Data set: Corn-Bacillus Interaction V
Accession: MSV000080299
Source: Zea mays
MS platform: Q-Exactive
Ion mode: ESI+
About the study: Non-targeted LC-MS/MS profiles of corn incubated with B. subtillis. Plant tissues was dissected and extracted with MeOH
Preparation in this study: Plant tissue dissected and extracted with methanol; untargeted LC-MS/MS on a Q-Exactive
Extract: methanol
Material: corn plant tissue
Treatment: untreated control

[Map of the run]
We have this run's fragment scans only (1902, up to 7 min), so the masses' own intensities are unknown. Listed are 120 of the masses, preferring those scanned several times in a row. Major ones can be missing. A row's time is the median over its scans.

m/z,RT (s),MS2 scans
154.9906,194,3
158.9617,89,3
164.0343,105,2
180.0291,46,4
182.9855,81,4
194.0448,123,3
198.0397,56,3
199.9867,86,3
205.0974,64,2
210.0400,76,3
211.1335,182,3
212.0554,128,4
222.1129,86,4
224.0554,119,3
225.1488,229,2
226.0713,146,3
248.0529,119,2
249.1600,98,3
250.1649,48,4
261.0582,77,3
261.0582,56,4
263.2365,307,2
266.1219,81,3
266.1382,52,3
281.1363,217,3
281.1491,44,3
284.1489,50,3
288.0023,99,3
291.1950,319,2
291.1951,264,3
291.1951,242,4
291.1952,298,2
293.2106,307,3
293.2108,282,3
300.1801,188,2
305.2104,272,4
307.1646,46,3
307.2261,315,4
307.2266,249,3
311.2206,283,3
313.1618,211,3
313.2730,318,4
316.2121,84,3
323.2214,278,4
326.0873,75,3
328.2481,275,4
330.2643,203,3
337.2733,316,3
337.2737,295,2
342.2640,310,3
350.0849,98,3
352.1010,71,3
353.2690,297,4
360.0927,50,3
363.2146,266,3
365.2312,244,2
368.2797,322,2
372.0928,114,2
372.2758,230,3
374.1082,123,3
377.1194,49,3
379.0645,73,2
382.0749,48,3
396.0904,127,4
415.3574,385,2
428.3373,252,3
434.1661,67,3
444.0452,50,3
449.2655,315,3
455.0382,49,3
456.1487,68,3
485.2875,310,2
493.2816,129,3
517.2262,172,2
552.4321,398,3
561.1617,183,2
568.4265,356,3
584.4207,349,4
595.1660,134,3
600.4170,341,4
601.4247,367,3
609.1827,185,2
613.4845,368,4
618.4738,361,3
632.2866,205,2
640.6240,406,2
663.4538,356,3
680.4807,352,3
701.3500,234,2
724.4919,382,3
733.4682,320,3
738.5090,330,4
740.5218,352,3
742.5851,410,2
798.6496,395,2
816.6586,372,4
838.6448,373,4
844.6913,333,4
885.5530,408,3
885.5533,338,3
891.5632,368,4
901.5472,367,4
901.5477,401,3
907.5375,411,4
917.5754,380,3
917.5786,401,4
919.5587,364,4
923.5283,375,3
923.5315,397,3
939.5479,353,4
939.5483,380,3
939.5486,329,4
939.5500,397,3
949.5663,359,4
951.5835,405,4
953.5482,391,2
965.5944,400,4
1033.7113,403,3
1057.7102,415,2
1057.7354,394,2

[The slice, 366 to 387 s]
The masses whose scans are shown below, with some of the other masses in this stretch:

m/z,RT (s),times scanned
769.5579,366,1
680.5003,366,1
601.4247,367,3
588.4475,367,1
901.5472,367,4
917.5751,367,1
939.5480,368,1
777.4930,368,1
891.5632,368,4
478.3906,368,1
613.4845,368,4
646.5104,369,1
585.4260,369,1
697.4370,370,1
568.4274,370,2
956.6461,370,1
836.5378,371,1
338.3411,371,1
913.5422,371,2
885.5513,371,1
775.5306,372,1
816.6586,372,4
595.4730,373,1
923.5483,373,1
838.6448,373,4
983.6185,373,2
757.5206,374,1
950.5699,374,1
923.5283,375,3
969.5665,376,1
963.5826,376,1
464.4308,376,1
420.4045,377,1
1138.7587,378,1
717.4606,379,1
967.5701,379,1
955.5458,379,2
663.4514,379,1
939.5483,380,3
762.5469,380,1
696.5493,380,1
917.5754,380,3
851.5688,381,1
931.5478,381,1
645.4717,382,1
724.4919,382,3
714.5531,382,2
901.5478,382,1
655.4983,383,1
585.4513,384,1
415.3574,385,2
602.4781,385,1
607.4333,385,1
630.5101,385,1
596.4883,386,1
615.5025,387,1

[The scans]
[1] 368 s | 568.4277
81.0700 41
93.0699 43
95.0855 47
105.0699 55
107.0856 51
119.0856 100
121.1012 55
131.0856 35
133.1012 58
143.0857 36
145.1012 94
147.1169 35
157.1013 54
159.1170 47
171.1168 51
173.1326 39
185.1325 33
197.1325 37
By mass alone: 173.1326 C13H17+, 171.1168 C13H15+, 159.1170 C12H15+, 157.1013 C12H13+, 147.1169 C11H15+, 145.1012 C11H13+, 143.0857 C11H11+, 133.1012 C10H13+, 131.0856 C10H11+, 119.0856 C9H11+, 107.0856 C8H11+, 105.0699 C8H9+, 95.0855 C7H11+, 93.0699 C7H9+, 81.0700 C6H9+. Formula candidates: C36H59NO2P+, score 0.10.

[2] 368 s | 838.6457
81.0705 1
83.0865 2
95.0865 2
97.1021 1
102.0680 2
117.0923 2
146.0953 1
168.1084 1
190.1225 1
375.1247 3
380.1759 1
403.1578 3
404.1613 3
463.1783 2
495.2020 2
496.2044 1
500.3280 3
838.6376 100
By mass alone: 97.1021 C7H13+, 95.0865 C7H11+, 83.0865 C6H11+, 81.0705 C6H9+.

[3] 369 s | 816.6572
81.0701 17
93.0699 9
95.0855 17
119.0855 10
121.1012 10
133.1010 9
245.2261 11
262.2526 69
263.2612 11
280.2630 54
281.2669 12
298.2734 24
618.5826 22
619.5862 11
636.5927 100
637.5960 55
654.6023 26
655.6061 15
A weak lead: HexCer 40:1;O4, C46H89NO10, [M+H]+.
Peak formulas, by exact mass:
  655.6061 C44H79O3+
  654.6023 C40H80NO5+ loss of C6H10O5
  636.5927 C40H78NO4+ loss of C6H12O6
  618.5826 C40H76NO3+ loss of C6H14O7
  298.2734 C18H36NO2+
  280.2630 C18H34NO+
  262.2526 C18H32N+
  245.2261 C18H29+
  133.1010 C10H13+
  119.0855 C9H11+
  95.0855 C7H11+
  93.0699 C7H9+
  81.0701 C6H9+

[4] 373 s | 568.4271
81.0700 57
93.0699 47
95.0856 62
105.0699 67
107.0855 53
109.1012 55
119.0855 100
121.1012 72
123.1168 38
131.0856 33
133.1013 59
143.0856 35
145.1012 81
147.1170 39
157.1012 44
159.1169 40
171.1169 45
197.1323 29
By mass alone: 171.1169 C13H15+, 159.1169 C12H15+, 157.1012 C12H13+, 147.1170 C11H15+, 145.1012 C11H13+, 143.0856 C11H11+, 133.1013 C10H13+, 131.0856 C10H11+, 123.1168 C9H15+, 119.0855 C9H11+, 109.1012 C8H13+, 107.0855 C8H11+, 105.0699 C8H9+, 95.0856 C7H11+, 93.0699 C7H9+, 81.0700 C6H9+. Formula candidates: C36H59NO2P+, score 0.08.

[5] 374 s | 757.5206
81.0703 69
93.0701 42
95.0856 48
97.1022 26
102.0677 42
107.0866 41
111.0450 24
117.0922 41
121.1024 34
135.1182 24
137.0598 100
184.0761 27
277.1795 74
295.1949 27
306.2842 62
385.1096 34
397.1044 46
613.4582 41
By mass alone: 111.0450 C6H7O2+, 97.1022 C7H13+, 95.0856 C7H11+, 93.0701 C7H9+, 81.0703 C6H9+.

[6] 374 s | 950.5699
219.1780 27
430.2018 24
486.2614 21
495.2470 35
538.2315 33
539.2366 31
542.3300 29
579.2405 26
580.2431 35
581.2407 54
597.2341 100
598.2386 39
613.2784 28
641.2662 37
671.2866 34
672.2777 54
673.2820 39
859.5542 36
No confident match or formula.

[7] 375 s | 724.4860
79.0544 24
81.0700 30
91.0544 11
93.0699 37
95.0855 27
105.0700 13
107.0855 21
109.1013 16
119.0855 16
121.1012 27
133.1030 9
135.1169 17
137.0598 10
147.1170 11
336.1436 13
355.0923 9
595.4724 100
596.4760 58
Likely CCC=CCC=CCC=CCCCCCCCC(=O)OCC(COP(=O)(O)OC)OC(=O)CCCCCCCC=CCC=CCC=CCC or a close isomer (C40H67O8P, [M+NH4]+).
Peak formulas, by exact mass:
  355.0923 C16H20O7P+
  147.1170 C11H15+
  137.0598 C8H9O2+
  135.1169 C10H15+
  119.0855 C9H11+
  109.1013 C8H13+
  107.0855 C8H11+
  105.0700 C8H9+
  95.0855 C7H11+
  93.0699 C7H9+
  91.0544 C7H7+
  81.0700 C6H9+
  79.0544 C6H7+

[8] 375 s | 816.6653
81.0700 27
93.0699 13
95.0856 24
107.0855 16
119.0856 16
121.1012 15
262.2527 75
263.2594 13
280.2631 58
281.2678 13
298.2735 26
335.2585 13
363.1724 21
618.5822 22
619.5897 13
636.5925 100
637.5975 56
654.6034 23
By mass alone: 119.0856 C9H11+, 107.0855 C8H11+, 95.0856 C7H11+, 93.0699 C7H9+, 81.0700 C6H9+.

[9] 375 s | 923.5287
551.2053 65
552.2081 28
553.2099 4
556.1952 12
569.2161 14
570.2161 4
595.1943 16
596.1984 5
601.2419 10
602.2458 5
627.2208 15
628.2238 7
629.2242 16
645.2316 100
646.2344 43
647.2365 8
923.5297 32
Likely formula C55H72N4O7 ([M+Na]+, ion C55H72N4NaO7+). Another ion of the same compound would help confirm this.
Peak formulas, by exact mass:
  923.5297 precursor
  629.2242 C36H34N2NaO7+
  627.2208 C35H32N4NaO6+
  595.1943 C34H28N4NaO5+

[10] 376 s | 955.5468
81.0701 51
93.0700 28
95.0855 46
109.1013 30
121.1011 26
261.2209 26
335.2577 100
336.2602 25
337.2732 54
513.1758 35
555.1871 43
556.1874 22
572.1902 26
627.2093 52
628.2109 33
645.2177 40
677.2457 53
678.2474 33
By mass alone: 109.1013 C8H13+, 95.0855 C7H11+, 93.0700 C7H9+, 81.0701 C6H9+.

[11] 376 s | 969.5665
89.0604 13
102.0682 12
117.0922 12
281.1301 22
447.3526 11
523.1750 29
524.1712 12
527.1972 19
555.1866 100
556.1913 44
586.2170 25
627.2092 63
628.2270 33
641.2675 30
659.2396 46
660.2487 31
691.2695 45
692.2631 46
By mass alone: 89.0604 C4H9O2+.

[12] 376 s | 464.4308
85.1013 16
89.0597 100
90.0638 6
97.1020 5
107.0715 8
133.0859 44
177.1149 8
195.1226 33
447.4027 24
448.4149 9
Tentatively 2-[2-[2-(2-octadecoxyethoxy)ethoxy]ethoxy]ethanol, CCCCCCCCCCCCCCCCCCOCCOCCOCCOCCO or a related isomer (C26H54O5, [M+NH4]+).
Peak formulas, by exact mass:
  447.4027 C26H55O5+ loss of NH3
  195.1226 C8H19O5+
  97.1020 C7H13+
  85.1013 C6H13+

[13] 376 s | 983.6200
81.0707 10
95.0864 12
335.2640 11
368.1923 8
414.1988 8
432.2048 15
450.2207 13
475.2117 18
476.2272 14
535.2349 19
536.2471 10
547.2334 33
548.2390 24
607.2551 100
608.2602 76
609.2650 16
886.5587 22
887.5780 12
By mass alone: 95.0864 C7H11+, 81.0707 C6H9+.

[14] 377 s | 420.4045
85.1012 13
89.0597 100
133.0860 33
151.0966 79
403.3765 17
Tentatively 2-[2-(2-octadecoxyethoxy)ethoxy]ethanol, CCCCCCCCCCCCCCCCCCOCCOCCOCCO or a related isomer (C24H50O4, [M+NH4]+).
Peak formulas, by exact mass:
  403.3765 C24H51O4+ loss of NH3
  151.0966 C6H15O4+
  85.1012 C6H13+

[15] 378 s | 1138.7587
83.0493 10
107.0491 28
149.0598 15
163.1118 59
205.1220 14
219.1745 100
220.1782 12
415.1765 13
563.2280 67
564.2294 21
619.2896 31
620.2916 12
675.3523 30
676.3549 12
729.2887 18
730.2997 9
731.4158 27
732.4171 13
Ion formula probably C69H104NO12+.
Ranked candidates for C69H100O12 [M+NH4]+:
  CC(C)(C)c1cc(CCC(=O)OC(OC(=O)CCc2cc(C(C)(C)C)c(O)c(C(C)(C)C)c2)(OC(=O)CCc2cc(C(C)(C)C)c(O)c(C(C)(C)C)c2)OC(=O)CCc2cc(C(C)(C)C)c(O)c(C(C)(C)C)c2)cc(C(C)(C)C)c1O 0.11
  CC(C)(C)c1cc(CCC(=O)OCC(COC(=O)CCc2cc(C(C)(C)C)c(O)c(C(C)(C)C)c2)(COC(=O)CCc2cc(C(C)(C)C)c(O)c(C(C)(C)C)c2)COC(=O)CCc2cc(C(C)(C)C)c(O)c(C(C)(C)C)c2)ccc1O 0.09
  something else 0.80
Peak formulas, by exact mass:
  731.4158 C44H59O9+
  729.2887 C41H45O12+
  675.3523 C40H51O9+
  415.1765 C23H27O7+
  219.1745 C15H23O+
  205.1220 C13H17O2+
  163.1118 C11H15O+
  149.0598 C9H9O2+
  107.0491 C7H7O+
  83.0493 C5H7O+

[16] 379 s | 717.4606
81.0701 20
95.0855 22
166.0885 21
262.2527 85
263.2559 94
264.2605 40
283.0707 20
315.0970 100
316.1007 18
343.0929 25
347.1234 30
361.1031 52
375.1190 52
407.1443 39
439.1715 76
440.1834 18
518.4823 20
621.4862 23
By mass alone: 95.0855 C7H11+, 81.0701 C6H9+.

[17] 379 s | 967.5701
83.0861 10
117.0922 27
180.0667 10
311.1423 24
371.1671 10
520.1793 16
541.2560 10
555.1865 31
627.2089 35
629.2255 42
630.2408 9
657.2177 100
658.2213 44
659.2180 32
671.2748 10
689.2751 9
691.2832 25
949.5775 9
By mass alone: 83.0861 C6H11+.

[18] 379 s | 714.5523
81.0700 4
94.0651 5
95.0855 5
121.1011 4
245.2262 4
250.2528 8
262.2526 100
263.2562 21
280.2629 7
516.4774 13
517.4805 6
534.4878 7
A weak lead: HexCer 34:2;O3, C40H75NO9, [M+H]+.
Peak formulas, by exact mass:
  534.4878 C34H64NO3+ loss of C6H12O6
  516.4774 C34H62NO2+ loss of C6H14O7
  280.2629 C18H34NO+
  262.2526 C18H32N+
  250.2528 C17H32N+
  245.2262 C18H29+
  95.0855 C7H11+
  94.0651 C6H8N+
  81.0700 C6H9+

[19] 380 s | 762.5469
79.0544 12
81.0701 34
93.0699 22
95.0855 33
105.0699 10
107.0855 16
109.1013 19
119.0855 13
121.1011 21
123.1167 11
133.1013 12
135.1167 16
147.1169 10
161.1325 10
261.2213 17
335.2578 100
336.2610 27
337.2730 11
By mass alone: 161.1325 C12H17+, 147.1169 C11H15+, 135.1167 C10H15+, 133.1013 C10H13+, 123.1167 C9H15+, 119.0855 C9H11+, 109.1013 C8H13+, 107.0855 C8H11+, 105.0699 C8H9+, 95.0855 C7H11+, 93.0699 C7H9+, 81.0701 C6H9+, 79.0544 C6H7+.

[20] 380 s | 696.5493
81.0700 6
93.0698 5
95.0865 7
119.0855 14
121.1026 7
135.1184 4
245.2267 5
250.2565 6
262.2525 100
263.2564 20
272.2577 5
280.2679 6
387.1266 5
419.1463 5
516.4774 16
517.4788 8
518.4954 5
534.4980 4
By mass alone: 119.0855 C9H11+, 95.0865 C7H11+, 93.0698 C7H9+, 81.0700 C6H9+.

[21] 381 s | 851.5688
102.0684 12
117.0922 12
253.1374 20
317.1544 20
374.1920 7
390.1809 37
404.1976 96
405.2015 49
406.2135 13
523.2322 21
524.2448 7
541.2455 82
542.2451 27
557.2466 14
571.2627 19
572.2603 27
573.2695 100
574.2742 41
Unassigned.

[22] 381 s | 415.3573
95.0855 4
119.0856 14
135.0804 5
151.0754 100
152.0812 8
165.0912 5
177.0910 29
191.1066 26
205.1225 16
Ion formula probably C28H47O2+. Class: Prenol lipids.
Ranked candidates for C28H46O2 [M+H]+:
  CC(C)=CCCC(C)CCCC(C)CCCC1(C)CCc2cc(O)c(C)c(C)c2O1 0.28
  CC(C)=CCCC(C)CCCC(C)CCCC1(C)CCc2c(C)c(O)cc(C)c2O1 0.13
  something else 0.59
Peak formulas, by exact mass:
  205.1225 C13H17O2+
  191.1066 C12H15O2+
  177.0910 C11H13O2+
  165.0912 C10H13O2+
  151.0754 C9H11O2+
  135.0804 C9H11O+
  119.0856 C9H11+
  95.0855 C7H11+

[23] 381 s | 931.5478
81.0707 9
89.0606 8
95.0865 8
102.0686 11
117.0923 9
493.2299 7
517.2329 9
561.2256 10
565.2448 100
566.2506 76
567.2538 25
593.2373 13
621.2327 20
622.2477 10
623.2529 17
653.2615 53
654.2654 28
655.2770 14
By mass alone: 95.0865 C7H11+, 89.0606 C4H9O2+, 81.0707 C6H9+.

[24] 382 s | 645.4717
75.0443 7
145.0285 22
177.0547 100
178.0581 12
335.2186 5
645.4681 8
Ion formula probably C39H65O7+. This scan alone may not settle the call.
Ranked candidates:
  COc1cc(C=CC(=O)OCCCCCCCCCCCCCCCCCCCCCCCCCC(=O)OCC(O)CO)ccc1O as [M+H-H2O]+ 0.20
  COc1cc(C=CC(=O)OCC2COC(=O)CCCCCCCCCCCCCCCCCCCCCCCCCO2)ccc1O as [M+H]+ (in silico) 0.08
  something else 0.72
Peak formulas, by exact mass:
  645.4681 precursor
  177.0547 C10H9O3+
  145.0285 C9H5O2+
  75.0443 C3H7O2+

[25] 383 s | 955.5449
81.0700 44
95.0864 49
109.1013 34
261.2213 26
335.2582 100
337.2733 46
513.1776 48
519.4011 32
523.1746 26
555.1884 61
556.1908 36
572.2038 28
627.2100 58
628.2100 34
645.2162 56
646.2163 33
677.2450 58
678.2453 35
By mass alone: 109.1013 C8H13+, 95.0864 C7H11+, 81.0700 C6H9+.

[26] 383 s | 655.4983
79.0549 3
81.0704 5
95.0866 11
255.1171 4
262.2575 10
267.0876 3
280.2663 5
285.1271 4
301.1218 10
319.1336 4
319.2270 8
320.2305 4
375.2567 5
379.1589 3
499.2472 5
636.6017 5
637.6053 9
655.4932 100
By mass alone: 81.0704 C6H9+, 79.0549 C6H7+.

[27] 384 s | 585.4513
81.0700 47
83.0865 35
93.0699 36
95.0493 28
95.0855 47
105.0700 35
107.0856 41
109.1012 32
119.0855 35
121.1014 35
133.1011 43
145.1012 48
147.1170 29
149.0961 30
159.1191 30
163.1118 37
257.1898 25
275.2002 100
Ion formula probably C37H61O5+.
Peak formulas, by exact mass:
  275.2002 C18H27O2+
  257.1898 C18H25O+
  163.1118 C11H15O+
  149.0961 C10H13O+
  147.1170 C11H15+
  145.1012 C11H13+
  133.1011 C10H13+
  119.0855 C9H11+
  109.1012 C8H13+
  107.0856 C8H11+
  105.0700 C8H9+
  95.0855 C7H11+
  95.0493 C6H7O+
  93.0699 C7H9+
  83.0865 C6H11+
  81.0700 C6H9+

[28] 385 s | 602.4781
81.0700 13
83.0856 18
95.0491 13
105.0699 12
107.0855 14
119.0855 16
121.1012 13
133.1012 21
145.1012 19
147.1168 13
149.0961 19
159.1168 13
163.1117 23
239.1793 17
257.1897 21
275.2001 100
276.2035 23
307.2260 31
Ion formula probably C37H64NO5+.
Peak formulas, by exact mass:
  307.2260 C19H31O3+
  275.2001 C18H27O2+
  257.1897 C18H25O+
  239.1793 C18H23+
  163.1117 C11H15O+
  159.1168 C12H15+
  149.0961 C10H13O+
  147.1168 C11H15+
  145.1012 C11H13+
  133.1012 C10H13+
  119.0855 C9H11+
  107.0855 C8H11+
  105.0699 C8H9+
  95.0491 C6H7O+
  83.0856 C6H11+
  81.0700 C6H9+

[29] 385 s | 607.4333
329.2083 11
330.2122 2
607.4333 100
Ion formula probably C37H60NaO5+.
Peak formulas, by exact mass:
  607.4333 precursor
  329.2083 C19H30NaO3+

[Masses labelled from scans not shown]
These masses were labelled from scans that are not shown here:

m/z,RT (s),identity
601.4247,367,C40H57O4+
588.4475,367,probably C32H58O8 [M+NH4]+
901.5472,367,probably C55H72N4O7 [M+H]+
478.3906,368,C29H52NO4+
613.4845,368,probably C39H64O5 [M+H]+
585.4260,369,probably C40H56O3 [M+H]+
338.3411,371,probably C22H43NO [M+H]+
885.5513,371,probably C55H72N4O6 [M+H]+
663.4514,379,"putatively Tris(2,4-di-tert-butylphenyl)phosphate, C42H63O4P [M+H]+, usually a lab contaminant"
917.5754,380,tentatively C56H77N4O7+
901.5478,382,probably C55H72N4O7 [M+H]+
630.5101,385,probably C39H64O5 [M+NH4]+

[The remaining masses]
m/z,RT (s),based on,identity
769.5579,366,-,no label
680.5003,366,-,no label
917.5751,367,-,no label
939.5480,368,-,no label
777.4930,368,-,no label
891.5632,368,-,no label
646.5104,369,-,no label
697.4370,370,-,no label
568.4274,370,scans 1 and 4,no label
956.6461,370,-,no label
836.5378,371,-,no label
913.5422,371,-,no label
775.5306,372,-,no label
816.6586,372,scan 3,"tentatively HexCer 40:1;O4, C46H89NO10 [M+H]+"
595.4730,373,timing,probably [M+H-H2O]+ of the molecule that gives 613.4845 (C39H64O5)
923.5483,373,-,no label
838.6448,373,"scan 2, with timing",probably [M+Na]+ of the molecule that gives 816.6586 (tentatively HexCer 40:1;O4)
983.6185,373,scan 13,no label
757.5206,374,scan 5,no label
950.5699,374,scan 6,no label
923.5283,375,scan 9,probably C55H72N4O7 [M+Na]+
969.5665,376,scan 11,no label
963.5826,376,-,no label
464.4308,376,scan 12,"tentatively 2-[2-[2-(2-octadecoxyethoxy)ethoxy]ethoxy]ethanol or an isomer, C26H54O5 [M+NH4]+, usually a lab contaminant"
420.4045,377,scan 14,"tentatively 2-[2-(2-octadecoxyethoxy)ethoxy]ethanol or an isomer, C24H50O4 [M+NH4]+, usually a lab contaminant"
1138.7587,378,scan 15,tentatively C69H104NO12+
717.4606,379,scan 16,no label
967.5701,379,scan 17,no label
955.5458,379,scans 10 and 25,no label
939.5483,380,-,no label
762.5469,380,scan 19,no label
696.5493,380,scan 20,no label
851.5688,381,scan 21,no label
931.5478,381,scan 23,no label
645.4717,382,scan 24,tentatively C39H65O7+
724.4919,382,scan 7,"likely CCC=CCC=CCC=CCCCCCCCC(=O)OCC(COP(=O)(O)OC)OC(=O)CCCCCCCC=CCC=CCC=CCC or an isomer, C40H67O8P [M+NH4]+"
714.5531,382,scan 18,"tentatively HexCer 34:2;O3, C40H75NO9 [M+H]+"
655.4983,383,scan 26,no label
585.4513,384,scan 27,tentatively C37H61O5+
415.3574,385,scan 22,tentatively C28H47O2+
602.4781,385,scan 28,tentatively C37H64NO5+
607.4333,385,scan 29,tentatively C37H60NaO5+
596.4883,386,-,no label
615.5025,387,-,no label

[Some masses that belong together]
- At 368 s, 2 masses probably come from one molecule, C39H64O5: 613.4845 [M+H]+ and 595.4730 [M+H-H2O]+.
- At 372 s, 2 masses probably come from one molecule, tentatively HexCer 40:1;O4 (C46H89NO10): 816.6586 [M+H]+ and 838.6448 [M+Na]+.